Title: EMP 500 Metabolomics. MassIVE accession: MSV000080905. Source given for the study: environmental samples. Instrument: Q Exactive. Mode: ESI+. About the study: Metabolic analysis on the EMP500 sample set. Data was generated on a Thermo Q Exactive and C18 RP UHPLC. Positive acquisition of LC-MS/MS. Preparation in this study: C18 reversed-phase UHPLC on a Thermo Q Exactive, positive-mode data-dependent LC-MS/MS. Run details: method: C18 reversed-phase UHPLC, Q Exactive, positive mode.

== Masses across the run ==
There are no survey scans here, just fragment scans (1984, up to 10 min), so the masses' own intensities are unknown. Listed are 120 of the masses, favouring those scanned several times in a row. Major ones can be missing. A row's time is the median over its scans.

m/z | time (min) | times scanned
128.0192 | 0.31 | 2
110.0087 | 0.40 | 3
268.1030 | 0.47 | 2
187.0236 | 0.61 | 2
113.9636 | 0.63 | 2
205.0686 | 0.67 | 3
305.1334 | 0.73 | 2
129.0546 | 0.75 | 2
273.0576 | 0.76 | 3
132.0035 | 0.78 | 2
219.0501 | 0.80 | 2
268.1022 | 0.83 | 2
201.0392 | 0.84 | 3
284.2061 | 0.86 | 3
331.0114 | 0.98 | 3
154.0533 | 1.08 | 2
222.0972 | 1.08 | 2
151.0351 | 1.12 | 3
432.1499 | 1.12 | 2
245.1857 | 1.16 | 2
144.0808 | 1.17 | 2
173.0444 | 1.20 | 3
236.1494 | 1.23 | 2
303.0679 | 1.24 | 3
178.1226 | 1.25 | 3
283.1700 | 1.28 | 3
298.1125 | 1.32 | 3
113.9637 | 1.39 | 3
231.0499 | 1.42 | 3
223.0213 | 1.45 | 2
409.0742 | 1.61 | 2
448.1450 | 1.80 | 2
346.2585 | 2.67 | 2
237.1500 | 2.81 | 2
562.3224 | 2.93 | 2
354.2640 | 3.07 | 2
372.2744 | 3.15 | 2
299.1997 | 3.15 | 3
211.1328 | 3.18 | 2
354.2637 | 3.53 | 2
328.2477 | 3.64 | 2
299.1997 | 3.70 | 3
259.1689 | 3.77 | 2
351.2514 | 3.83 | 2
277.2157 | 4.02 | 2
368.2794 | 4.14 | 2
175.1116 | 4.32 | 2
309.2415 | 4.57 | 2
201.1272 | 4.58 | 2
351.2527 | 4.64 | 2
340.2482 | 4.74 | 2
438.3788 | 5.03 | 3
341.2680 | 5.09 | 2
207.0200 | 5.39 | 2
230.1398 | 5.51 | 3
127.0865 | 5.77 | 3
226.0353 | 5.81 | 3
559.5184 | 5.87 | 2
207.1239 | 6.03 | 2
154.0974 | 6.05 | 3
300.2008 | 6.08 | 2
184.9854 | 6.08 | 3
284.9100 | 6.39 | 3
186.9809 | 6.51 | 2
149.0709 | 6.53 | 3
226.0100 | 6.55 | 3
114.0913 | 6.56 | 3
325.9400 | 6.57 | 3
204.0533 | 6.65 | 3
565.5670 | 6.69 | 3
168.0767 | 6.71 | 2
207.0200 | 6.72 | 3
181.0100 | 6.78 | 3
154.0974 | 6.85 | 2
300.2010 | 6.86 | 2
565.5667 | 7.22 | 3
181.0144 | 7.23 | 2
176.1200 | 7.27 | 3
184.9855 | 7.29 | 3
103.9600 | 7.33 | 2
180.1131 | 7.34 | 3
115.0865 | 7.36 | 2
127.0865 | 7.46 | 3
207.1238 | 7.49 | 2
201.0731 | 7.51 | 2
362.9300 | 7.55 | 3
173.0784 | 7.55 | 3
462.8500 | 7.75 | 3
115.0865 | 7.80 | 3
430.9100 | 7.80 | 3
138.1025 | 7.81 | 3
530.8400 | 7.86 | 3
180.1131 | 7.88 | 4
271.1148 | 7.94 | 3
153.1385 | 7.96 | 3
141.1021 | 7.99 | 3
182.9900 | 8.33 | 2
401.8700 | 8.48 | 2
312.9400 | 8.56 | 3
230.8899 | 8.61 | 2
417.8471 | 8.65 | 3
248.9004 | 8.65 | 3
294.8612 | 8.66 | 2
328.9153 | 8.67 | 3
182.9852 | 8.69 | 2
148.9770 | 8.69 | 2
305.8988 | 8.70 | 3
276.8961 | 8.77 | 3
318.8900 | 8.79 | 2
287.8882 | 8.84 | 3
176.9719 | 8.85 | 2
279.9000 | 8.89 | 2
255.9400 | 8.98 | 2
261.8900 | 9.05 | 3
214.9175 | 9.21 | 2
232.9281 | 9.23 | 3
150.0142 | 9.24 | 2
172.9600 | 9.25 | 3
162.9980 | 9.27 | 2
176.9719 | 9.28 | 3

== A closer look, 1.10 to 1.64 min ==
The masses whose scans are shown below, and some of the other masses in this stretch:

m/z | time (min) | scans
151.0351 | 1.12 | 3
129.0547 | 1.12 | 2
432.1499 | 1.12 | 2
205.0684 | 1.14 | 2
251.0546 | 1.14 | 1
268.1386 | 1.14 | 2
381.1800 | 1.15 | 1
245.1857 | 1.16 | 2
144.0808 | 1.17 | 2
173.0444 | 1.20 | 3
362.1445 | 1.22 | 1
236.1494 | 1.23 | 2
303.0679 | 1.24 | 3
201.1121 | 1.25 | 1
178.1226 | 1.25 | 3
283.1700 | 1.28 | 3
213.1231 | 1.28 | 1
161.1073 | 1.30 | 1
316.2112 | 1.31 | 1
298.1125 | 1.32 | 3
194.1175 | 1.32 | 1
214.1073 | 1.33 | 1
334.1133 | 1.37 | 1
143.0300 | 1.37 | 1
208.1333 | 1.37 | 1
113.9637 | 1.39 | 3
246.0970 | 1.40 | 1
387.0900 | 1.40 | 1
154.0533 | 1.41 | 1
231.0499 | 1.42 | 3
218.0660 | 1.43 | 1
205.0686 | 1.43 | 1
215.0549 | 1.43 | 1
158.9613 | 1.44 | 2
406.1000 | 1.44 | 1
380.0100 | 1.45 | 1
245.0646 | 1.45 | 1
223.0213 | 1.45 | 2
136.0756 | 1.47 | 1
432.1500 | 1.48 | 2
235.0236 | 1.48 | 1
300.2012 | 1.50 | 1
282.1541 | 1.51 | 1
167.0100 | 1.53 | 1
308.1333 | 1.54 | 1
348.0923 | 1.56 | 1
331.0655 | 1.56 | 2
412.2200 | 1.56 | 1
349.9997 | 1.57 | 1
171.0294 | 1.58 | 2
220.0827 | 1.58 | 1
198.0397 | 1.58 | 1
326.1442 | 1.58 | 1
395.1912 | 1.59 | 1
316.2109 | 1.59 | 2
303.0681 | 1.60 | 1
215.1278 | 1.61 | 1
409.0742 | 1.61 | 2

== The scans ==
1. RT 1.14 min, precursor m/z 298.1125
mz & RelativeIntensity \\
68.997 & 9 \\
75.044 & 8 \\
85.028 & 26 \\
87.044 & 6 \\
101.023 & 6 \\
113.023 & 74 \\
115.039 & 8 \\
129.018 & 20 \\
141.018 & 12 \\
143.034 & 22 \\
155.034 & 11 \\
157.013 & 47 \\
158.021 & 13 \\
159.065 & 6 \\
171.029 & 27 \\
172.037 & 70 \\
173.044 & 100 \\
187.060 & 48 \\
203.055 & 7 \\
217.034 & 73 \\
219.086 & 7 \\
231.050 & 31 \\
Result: Best ion formula, uncertain: C10H20NO9+. Confidence 0.63.
Assigned peaks:
- 68.997 C3HO2+
- 75.044 C3H7O2+
- 85.028 C4H5O2+
- 87.044 C4H7O2+
- 101.023 C4H5O3+
- 113.023 C5H5O3+
- 115.039 C5H7O3+
- 129.018 C5H5O4+
- 141.018 C6H5O4+
- 143.034 C6H7O4+
- 155.034 C7H7O4+
- 157.013 C6H5O5+
- 158.021 C6H6O5+•
- 159.065 C7H11O4+
- 171.029 C7H7O5+
- 172.037 C7H8O5+•
- 173.044 C7H9O5+
- 187.060 C8H11O5+
- 203.055 C8H11O6+
- 217.034 C8H9O7+
- 219.086 C9H15O6+
- 231.050 C9H11O7+

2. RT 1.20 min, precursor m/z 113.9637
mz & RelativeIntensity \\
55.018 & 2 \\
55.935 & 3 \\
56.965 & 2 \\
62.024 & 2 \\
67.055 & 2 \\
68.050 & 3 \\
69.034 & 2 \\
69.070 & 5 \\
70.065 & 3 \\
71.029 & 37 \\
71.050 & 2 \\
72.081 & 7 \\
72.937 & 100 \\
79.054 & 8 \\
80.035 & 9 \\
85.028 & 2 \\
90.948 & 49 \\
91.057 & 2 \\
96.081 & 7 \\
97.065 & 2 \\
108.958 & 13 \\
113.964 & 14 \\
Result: Likely iron adduct ion: FeC2H4NO+. Confidence 0.97.

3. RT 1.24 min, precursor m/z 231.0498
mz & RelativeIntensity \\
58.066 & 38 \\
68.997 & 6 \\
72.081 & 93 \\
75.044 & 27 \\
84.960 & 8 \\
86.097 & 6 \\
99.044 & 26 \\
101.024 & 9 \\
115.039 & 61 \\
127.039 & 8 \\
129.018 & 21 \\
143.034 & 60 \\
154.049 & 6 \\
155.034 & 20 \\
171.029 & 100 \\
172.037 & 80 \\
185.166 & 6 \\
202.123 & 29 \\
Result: Best ion formula, uncertain: C9H11O7+. This spectrum alone may not be enough to confirm it. Confidence 0.83.
Assigned peaks:
- 68.997 C3HO2+
- 75.044 C3H7O2+
- 99.044 C5H7O2+
- 101.024 C4H5O3+
- 115.039 C5H7O3+
- 127.039 C6H7O3+
- 129.018 C5H5O4+
- 143.034 C6H7O4+
- 155.034 C7H7O4+
- 171.029 C7H7O5+
- 172.037 C7H8O5+•

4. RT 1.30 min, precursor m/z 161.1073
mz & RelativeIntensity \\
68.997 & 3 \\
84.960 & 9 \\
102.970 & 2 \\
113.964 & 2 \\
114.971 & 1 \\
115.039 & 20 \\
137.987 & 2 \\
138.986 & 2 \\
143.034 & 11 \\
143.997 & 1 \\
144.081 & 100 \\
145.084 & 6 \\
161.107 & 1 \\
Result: Ion C10H13N2+, likely [M+H]+ of C10H12N2; structure open. Confidence 0.94.
Assigned peaks:
- 144.081 C10H10N+
- 161.107 C10H13N2+ (precursor)
Structure candidates for C10H12N2 [M+H]+, most likely first:
- Tryptamine, NCCc1c[nH]c2ccccc12: 19%
- Anatabine, C1=CCC(c2cccnc2)NC1: 6%
- other: 75%

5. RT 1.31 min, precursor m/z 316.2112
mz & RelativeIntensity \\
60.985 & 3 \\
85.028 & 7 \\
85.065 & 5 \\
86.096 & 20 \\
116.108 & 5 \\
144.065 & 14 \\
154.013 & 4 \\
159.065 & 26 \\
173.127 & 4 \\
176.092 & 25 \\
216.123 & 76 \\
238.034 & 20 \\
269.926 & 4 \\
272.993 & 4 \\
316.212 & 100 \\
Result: Tentatively COC(=O)CCC(=O)OCCN1C(C)(C)CC(O)CC1(C)C (C16H29NO5, [M+H]+). Confidence 0.55.
Assigned peaks:
- 85.028 C4H5O2+
- 85.065 C5H9O+
- 86.096 C5H12N+
- 144.065 C6H10NO3+
- 159.065 C7H11O4+
- 176.092 C7H14NO4+
- 216.123 C10H18NO4+
- 316.212 C16H30NO5+ (precursor)
Structure candidates for C16H29NO5 [M+H]+, most likely first:
- COC(=O)CCC(=O)OCCN1C(C)(C)CC(O)CC1(C)C: 55%
- C=C(CC(=O)OC)OOCCN1C(C)(C)CC(O)CC1(C)C: 4%
- other: 41%

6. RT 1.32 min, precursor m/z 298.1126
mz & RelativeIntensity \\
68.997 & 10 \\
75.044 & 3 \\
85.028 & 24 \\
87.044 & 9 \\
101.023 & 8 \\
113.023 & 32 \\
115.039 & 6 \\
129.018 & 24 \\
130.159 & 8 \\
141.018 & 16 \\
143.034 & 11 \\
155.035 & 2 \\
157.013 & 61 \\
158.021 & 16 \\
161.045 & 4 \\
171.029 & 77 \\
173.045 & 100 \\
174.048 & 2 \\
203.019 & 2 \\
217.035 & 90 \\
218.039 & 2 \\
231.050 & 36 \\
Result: Best ion formula, uncertain: C10H20NO9+. Confidence 0.63.
Assigned peaks:
- 68.997 C3HO2+
- 85.028 C4H5O2+
- 87.044 C4H7O2+
- 101.023 C4H5O3+
- 113.023 C5H5O3+
- 115.039 C5H7O3+
- 129.018 C5H5O4+
- 141.018 C6H5O4+
- 143.034 C6H7O4+
- 157.013 C6H5O5+
- 158.021 C6H6O5+•
- 171.029 C7H7O5+
- 173.045 C7H9O5+
- 217.035 C8H9O7+
- 231.050 C9H11O7+

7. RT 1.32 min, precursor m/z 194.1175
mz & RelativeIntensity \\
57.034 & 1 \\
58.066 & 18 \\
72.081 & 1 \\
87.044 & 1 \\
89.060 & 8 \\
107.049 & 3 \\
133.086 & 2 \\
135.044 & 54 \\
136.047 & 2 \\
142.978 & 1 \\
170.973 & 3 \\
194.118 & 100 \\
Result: Ion C11H16NO2+, likely [M]+ of C11H16NO2; structure open. Confidence 0.87.
Assigned peaks:
- 58.066 C3H8N+
- 107.049 C7H7O+
- 135.044 C8H7O2+
- 194.118 C11H16NO2+ (precursor)
Structure candidates for C11H16NO2 [M]+, most likely first:
- (4-carboxyphenyl)methyl-trimethylazanium, C[N+](C)(C)Cc1ccc(C(=O)O)cc1: 57%
- (3-carboxyphenyl)methyl-trimethylazanium, C[N+](C)(C)Cc1cccc(C(=O)O)c1: 6%
- other: 37%

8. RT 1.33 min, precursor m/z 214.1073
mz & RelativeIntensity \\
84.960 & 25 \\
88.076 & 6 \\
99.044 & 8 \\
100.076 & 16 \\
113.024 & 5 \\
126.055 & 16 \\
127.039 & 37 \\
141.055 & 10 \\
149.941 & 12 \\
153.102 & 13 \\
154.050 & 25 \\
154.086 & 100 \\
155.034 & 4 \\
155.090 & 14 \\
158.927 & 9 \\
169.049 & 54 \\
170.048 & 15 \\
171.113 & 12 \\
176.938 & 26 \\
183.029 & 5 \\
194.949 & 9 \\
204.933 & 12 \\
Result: Best ion formula, uncertain: C10H16NO4+. Confidence 0.83.
Assigned peaks:
- 88.076 C4H10NO+
- 99.044 C5H7O2+
- 100.076 C5H10NO+
- 113.024 C5H5O3+
- 126.055 C6H8NO2+
- 127.039 C6H7O3+
- 141.055 C7H9O3+
- 154.050 C7H8NO3+
- 154.086 C8H12NO2+
- 155.034 C7H7O4+
- 169.049 C8H9O4+

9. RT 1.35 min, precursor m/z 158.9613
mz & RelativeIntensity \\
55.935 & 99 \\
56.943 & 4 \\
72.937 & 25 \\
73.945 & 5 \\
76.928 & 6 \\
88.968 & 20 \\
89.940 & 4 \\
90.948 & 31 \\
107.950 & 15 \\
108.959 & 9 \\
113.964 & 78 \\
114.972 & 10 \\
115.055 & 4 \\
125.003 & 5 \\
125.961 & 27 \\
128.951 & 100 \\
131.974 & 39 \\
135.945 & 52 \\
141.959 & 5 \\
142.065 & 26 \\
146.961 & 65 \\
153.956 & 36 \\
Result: Reads as inorganic or metal-containing ion. Confidence 0.80.

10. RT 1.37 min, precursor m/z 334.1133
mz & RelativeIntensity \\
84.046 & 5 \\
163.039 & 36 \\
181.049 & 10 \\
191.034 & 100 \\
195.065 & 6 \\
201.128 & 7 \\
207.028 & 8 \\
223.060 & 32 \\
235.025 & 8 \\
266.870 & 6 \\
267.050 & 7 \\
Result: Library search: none. Tentative formulas, best first: C13H20NO9+, score 0.88. Assuming C13H20NO9+: peaks explained: 267.050 C12H11O7+, 235.025 C11H7O6+, 223.060 C11H11O5+, 207.028 C10H7O5+, 195.065 C10H11O4+, 191.034 C10H7O4+, 181.049 C9H9O4+, 163.039 C9H7O3+.

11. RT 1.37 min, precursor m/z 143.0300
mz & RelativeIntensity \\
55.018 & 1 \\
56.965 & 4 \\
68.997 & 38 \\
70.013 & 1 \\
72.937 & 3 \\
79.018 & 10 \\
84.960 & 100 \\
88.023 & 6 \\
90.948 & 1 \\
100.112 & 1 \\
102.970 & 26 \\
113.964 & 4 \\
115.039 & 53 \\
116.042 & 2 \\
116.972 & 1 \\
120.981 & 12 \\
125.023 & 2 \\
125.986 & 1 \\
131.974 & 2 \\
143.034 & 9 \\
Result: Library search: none. Formula: undetermined.

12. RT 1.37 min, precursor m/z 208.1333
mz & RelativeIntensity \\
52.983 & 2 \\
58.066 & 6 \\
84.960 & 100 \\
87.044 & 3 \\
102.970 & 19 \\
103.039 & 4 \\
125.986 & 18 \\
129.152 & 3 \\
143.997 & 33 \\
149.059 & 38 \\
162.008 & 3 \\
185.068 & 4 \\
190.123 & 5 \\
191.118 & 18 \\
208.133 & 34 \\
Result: The ion is C12H18NO2+. A better scan would help confirm this. Much of the strong signal is not assigned to this ion.

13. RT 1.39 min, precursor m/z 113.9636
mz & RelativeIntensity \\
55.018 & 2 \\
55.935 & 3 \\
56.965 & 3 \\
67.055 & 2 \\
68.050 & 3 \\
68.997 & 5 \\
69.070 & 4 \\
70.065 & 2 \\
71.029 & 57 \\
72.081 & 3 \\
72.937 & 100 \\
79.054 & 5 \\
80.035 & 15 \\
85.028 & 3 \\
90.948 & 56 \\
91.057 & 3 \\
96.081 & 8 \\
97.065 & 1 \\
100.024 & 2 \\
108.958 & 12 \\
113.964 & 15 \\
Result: Likely iron adduct ion: FeC2H4NO+. Confidence 0.97.

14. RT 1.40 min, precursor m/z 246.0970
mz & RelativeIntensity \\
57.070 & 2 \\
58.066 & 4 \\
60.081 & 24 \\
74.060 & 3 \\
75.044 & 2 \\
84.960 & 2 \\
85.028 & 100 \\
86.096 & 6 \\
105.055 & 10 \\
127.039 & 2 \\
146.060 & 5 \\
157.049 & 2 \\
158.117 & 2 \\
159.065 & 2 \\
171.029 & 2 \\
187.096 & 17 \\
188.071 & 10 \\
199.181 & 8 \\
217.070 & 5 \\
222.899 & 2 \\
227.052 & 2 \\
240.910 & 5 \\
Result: Best ion formula, uncertain: C10H16NO6+. This spectrum alone may not be enough to confirm it. Confidence 0.65.
Assigned peaks:
- 58.066 C3H8N+
- 60.081 C3H10N+
- 85.028 C4H5O2+
- 86.096 C5H12N+
- 105.055 C4H9O3+
- 146.060 C9H8NO+
- 187.096 C9H15O4+
- 217.070 C9H13O6+
Structure candidates for C10H17NO7 [M+H-H2O]+, most likely first:
- CC(=O)NC1C(O)OC(COC(C)=O)C(O)C1O: 21%
- CC(=O)N(C(C)=O)C1C(O)OC(CO)C(O)C1O: 8%
- other: 71%

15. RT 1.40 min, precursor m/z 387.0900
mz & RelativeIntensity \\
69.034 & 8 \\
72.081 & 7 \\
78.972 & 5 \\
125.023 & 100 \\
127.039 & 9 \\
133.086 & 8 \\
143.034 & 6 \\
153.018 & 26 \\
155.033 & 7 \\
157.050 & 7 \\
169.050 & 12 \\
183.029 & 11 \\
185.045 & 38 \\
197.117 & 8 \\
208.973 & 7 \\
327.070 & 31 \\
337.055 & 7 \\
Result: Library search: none. Tentative formulas, best first: C16H19O11+, score 0.36. Losses from the precursor: C2H4O2 to 327.070. By mass alone: 133.086 C6H13O3+, 127.039 C6H7O3+, 72.081 C4H10N+, 69.034 C4H5O+.

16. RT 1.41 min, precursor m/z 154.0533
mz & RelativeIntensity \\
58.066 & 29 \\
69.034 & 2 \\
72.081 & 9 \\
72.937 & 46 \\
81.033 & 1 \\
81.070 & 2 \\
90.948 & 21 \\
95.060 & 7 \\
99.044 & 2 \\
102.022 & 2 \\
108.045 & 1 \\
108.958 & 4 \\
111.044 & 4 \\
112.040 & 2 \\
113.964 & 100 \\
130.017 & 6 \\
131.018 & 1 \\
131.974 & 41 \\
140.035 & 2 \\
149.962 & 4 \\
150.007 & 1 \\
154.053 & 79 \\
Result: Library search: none. Formula: undetermined. By mass alone: 72.081 C4H10N+, 58.066 C3H8N+.

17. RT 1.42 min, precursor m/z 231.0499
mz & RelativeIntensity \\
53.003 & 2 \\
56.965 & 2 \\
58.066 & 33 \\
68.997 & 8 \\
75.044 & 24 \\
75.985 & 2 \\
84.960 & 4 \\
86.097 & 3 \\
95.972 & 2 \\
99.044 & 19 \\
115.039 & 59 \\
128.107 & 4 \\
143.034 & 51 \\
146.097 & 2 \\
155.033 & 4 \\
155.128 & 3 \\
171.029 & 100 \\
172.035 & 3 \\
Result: Ion C9H11O7+, likely [M+H]+ of C9H10O7; structure open. Confidence 0.90.
Assigned peaks:
- 68.997 C3HO2+
- 75.044 C3H7O2+
- 99.044 C5H7O2+
- 115.039 C5H7O3+
- 143.034 C6H7O4+
- 171.029 C7H7O5+
Structure candidates for C9H10O7 [M+H]+, most likely first:
- dimethyl (2S)-4-methoxy-5-oxo-2H-furan-2,3-dicarboxylate, COC(=O)C1=C(OC)C(=O)OC1C(=O)OC: 11%
- COC(=O)C1=CC(=O)OC1(OC)C(=O)OC (in silico): 3%
- other: 86%

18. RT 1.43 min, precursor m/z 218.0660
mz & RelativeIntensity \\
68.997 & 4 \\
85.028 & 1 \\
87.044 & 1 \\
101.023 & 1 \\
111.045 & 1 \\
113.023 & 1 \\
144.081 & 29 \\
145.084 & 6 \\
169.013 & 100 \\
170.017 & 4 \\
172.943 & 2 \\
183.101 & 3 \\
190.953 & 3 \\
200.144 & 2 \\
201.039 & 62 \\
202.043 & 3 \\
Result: Ion C8H12NO6+, likely [M+NH4]+ of C8H8O6; structure open. Confidence 0.91.
Assigned peaks:
- 68.997 C3HO2+
- 169.013 C7H5O5+
- 201.039 C8H9O6+

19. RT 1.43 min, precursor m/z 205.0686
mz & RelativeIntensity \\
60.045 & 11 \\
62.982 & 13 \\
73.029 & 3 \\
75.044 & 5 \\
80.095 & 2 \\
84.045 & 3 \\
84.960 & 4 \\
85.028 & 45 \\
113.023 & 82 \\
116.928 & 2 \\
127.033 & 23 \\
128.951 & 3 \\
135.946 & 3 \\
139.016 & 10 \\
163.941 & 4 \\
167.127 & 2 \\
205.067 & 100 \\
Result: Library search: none. Formula: undetermined. By mass alone: 75.044 C3H7O2+, 60.045 C2H6NO+.

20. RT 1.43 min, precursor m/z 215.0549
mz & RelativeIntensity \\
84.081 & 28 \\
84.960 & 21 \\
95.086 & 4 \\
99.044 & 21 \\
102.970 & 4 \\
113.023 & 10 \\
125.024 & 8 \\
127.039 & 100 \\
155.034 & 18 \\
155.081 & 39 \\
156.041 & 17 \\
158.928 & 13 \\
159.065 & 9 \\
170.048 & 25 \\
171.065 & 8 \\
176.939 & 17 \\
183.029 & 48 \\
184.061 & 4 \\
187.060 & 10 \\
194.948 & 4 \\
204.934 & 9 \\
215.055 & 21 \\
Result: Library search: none. Formula: undetermined. Losses from the precursor: CH4O to 183.029, C2H4O2 to 155.034. By mass alone: 155.034 C7H7O4+, 125.024 C6H5O3+, 113.023 C5H5O3+.

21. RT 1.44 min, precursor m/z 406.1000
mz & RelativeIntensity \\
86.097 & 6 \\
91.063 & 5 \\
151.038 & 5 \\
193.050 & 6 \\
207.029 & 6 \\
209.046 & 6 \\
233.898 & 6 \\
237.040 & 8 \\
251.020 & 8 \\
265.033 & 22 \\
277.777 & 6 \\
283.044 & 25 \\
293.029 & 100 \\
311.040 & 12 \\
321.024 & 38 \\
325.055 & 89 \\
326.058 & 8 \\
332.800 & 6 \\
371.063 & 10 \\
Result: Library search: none. Tentative formulas, best first: C14H21N3O9P+, score 0.13. Losses from the precursor: H2O + NH3 to 371.063. By mass alone: 86.097 C5H12N+.

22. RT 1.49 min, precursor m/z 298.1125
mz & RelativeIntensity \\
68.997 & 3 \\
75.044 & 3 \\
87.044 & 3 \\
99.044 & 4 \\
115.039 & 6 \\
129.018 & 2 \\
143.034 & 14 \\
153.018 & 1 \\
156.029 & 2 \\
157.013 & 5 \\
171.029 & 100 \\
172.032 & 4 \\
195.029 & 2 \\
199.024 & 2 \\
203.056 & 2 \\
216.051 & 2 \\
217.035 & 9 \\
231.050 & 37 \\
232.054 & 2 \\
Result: Ion C10H20NO9+, likely [M+NH4]+ of C10H16O9; structure open. Another ion of the same compound would help confirm this. Confidence 0.79.
Assigned peaks:
- 99.044 C5H7O2+
- 115.039 C5H7O3+
- 143.034 C6H7O4+
- 157.013 C6H5O5+
- 171.029 C7H7O5+
- 217.035 C8H9O7+
- 231.050 C9H11O7+

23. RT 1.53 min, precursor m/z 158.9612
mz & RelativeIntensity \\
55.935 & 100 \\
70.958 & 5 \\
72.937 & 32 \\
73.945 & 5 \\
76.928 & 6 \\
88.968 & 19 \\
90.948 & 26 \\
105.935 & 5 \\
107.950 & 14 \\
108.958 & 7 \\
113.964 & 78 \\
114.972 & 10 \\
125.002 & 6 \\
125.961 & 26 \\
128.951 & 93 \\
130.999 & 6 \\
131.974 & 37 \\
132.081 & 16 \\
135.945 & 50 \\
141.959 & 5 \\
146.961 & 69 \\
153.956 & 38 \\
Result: Reads as inorganic or metal-containing ion. Confidence 0.80.

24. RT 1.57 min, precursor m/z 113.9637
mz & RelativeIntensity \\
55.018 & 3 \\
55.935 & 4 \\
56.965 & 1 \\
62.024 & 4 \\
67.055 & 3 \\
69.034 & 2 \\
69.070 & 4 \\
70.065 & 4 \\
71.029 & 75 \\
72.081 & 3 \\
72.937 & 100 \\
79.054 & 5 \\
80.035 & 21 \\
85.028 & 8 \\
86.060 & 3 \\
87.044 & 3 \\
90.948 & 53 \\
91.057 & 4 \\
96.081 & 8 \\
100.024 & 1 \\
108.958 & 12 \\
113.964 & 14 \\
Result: Likely iron adduct ion: FeC2H4NO+. Confidence 0.97.

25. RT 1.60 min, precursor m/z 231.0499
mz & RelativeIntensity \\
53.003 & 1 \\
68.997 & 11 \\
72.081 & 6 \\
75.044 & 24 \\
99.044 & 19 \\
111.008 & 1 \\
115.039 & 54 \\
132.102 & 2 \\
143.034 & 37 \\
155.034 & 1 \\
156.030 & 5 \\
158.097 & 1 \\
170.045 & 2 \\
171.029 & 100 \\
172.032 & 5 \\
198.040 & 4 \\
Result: Ion C9H11O7+, likely [M+H]+ of C9H10O7; structure open. Confidence 0.91.
Assigned peaks:
- 68.997 C3HO2+
- 75.044 C3H7O2+
- 99.044 C5H7O2+
- 115.039 C5H7O3+
- 143.034 C6H7O4+
- 171.029 C7H7O5+
Structure candidates for C9H10O7 [M+H]+, most likely first:
- dimethyl (2S)-4-methoxy-5-oxo-2H-furan-2,3-dicarboxylate, COC(=O)C1=C(OC)C(=O)OC1C(=O)OC: 12%
- COC(=O)C1=CC(=O)OC1(OC)C(=O)OC (in silico): 3%
- other: 85%

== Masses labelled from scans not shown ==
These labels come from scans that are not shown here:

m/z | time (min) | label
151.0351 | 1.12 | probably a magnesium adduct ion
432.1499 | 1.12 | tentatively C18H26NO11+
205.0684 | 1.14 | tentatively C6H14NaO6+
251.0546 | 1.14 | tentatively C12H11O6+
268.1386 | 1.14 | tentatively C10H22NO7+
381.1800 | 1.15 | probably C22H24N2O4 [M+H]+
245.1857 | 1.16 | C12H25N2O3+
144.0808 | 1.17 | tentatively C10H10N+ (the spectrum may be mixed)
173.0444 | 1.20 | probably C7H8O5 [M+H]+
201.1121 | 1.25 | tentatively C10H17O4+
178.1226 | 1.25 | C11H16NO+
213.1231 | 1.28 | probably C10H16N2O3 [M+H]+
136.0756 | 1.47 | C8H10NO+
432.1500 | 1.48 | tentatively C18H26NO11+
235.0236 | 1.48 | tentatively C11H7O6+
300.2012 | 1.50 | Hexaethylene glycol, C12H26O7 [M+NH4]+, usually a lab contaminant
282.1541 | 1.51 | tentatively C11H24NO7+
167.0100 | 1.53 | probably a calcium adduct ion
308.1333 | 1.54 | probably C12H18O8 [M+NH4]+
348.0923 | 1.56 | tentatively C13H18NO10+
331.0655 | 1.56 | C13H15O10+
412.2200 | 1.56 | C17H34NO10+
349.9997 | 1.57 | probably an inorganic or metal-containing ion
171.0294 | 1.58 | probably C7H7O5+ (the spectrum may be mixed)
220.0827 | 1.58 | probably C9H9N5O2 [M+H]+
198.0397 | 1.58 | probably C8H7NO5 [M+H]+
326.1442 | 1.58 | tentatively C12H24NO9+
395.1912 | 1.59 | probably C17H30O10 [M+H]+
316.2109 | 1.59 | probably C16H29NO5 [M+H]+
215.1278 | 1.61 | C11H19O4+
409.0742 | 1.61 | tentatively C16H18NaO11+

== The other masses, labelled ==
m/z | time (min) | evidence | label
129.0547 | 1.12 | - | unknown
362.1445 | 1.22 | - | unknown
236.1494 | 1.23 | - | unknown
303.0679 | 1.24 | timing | probably [M+Na]+ of the molecule that gives 298.1125 (C10H16O9)
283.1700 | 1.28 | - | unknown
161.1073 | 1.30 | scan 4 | probably C10H12N2 [M+H]+
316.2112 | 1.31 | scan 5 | tentatively COC(=O)CCC(=O)OCCN1C(C)(C)CC(O)CC1(C)C, C16H29NO5 [M+H]+, usually a lab contaminant
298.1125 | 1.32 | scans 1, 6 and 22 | probably C10H16O9 [M+NH4]+
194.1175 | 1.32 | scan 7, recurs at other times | probably C11H16NO2 [M]+ (perhaps background, or a peak's tail)
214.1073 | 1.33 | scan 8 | tentatively C10H16NO4+
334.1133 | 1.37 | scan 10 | unknown
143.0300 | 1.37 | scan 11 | unknown
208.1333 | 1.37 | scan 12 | probably C12H18NO2+ (the spectrum may be mixed)
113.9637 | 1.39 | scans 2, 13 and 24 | probably an iron adduct ion
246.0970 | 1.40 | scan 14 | tentatively C10H16NO6+
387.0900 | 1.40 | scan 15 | unknown
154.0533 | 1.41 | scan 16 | unknown
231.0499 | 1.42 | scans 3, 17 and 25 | probably C9H10O7 [M+H]+
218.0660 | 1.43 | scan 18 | probably C8H8O6 [M+NH4]+
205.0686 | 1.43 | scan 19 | unknown
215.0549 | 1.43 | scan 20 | unknown
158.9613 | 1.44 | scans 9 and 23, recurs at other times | probably an inorganic or metal-containing ion (perhaps background, or a peak's tail)
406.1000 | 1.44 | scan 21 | unknown
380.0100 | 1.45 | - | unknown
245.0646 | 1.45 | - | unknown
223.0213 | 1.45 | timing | probably [M+Na]+ of the molecule that gives 218.0660 (C8H8O6)
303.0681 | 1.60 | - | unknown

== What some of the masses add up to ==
- At 1.32 min, 2 masses probably come from one molecule, C10H16O9: 298.1125 [M+NH4]+ and 303.0679 [M+Na]+.
- At 1.43 min, 2 masses probably come from one molecule, C8H8O6: 218.0660 [M+NH4]+ and 223.0213 [M+Na]+.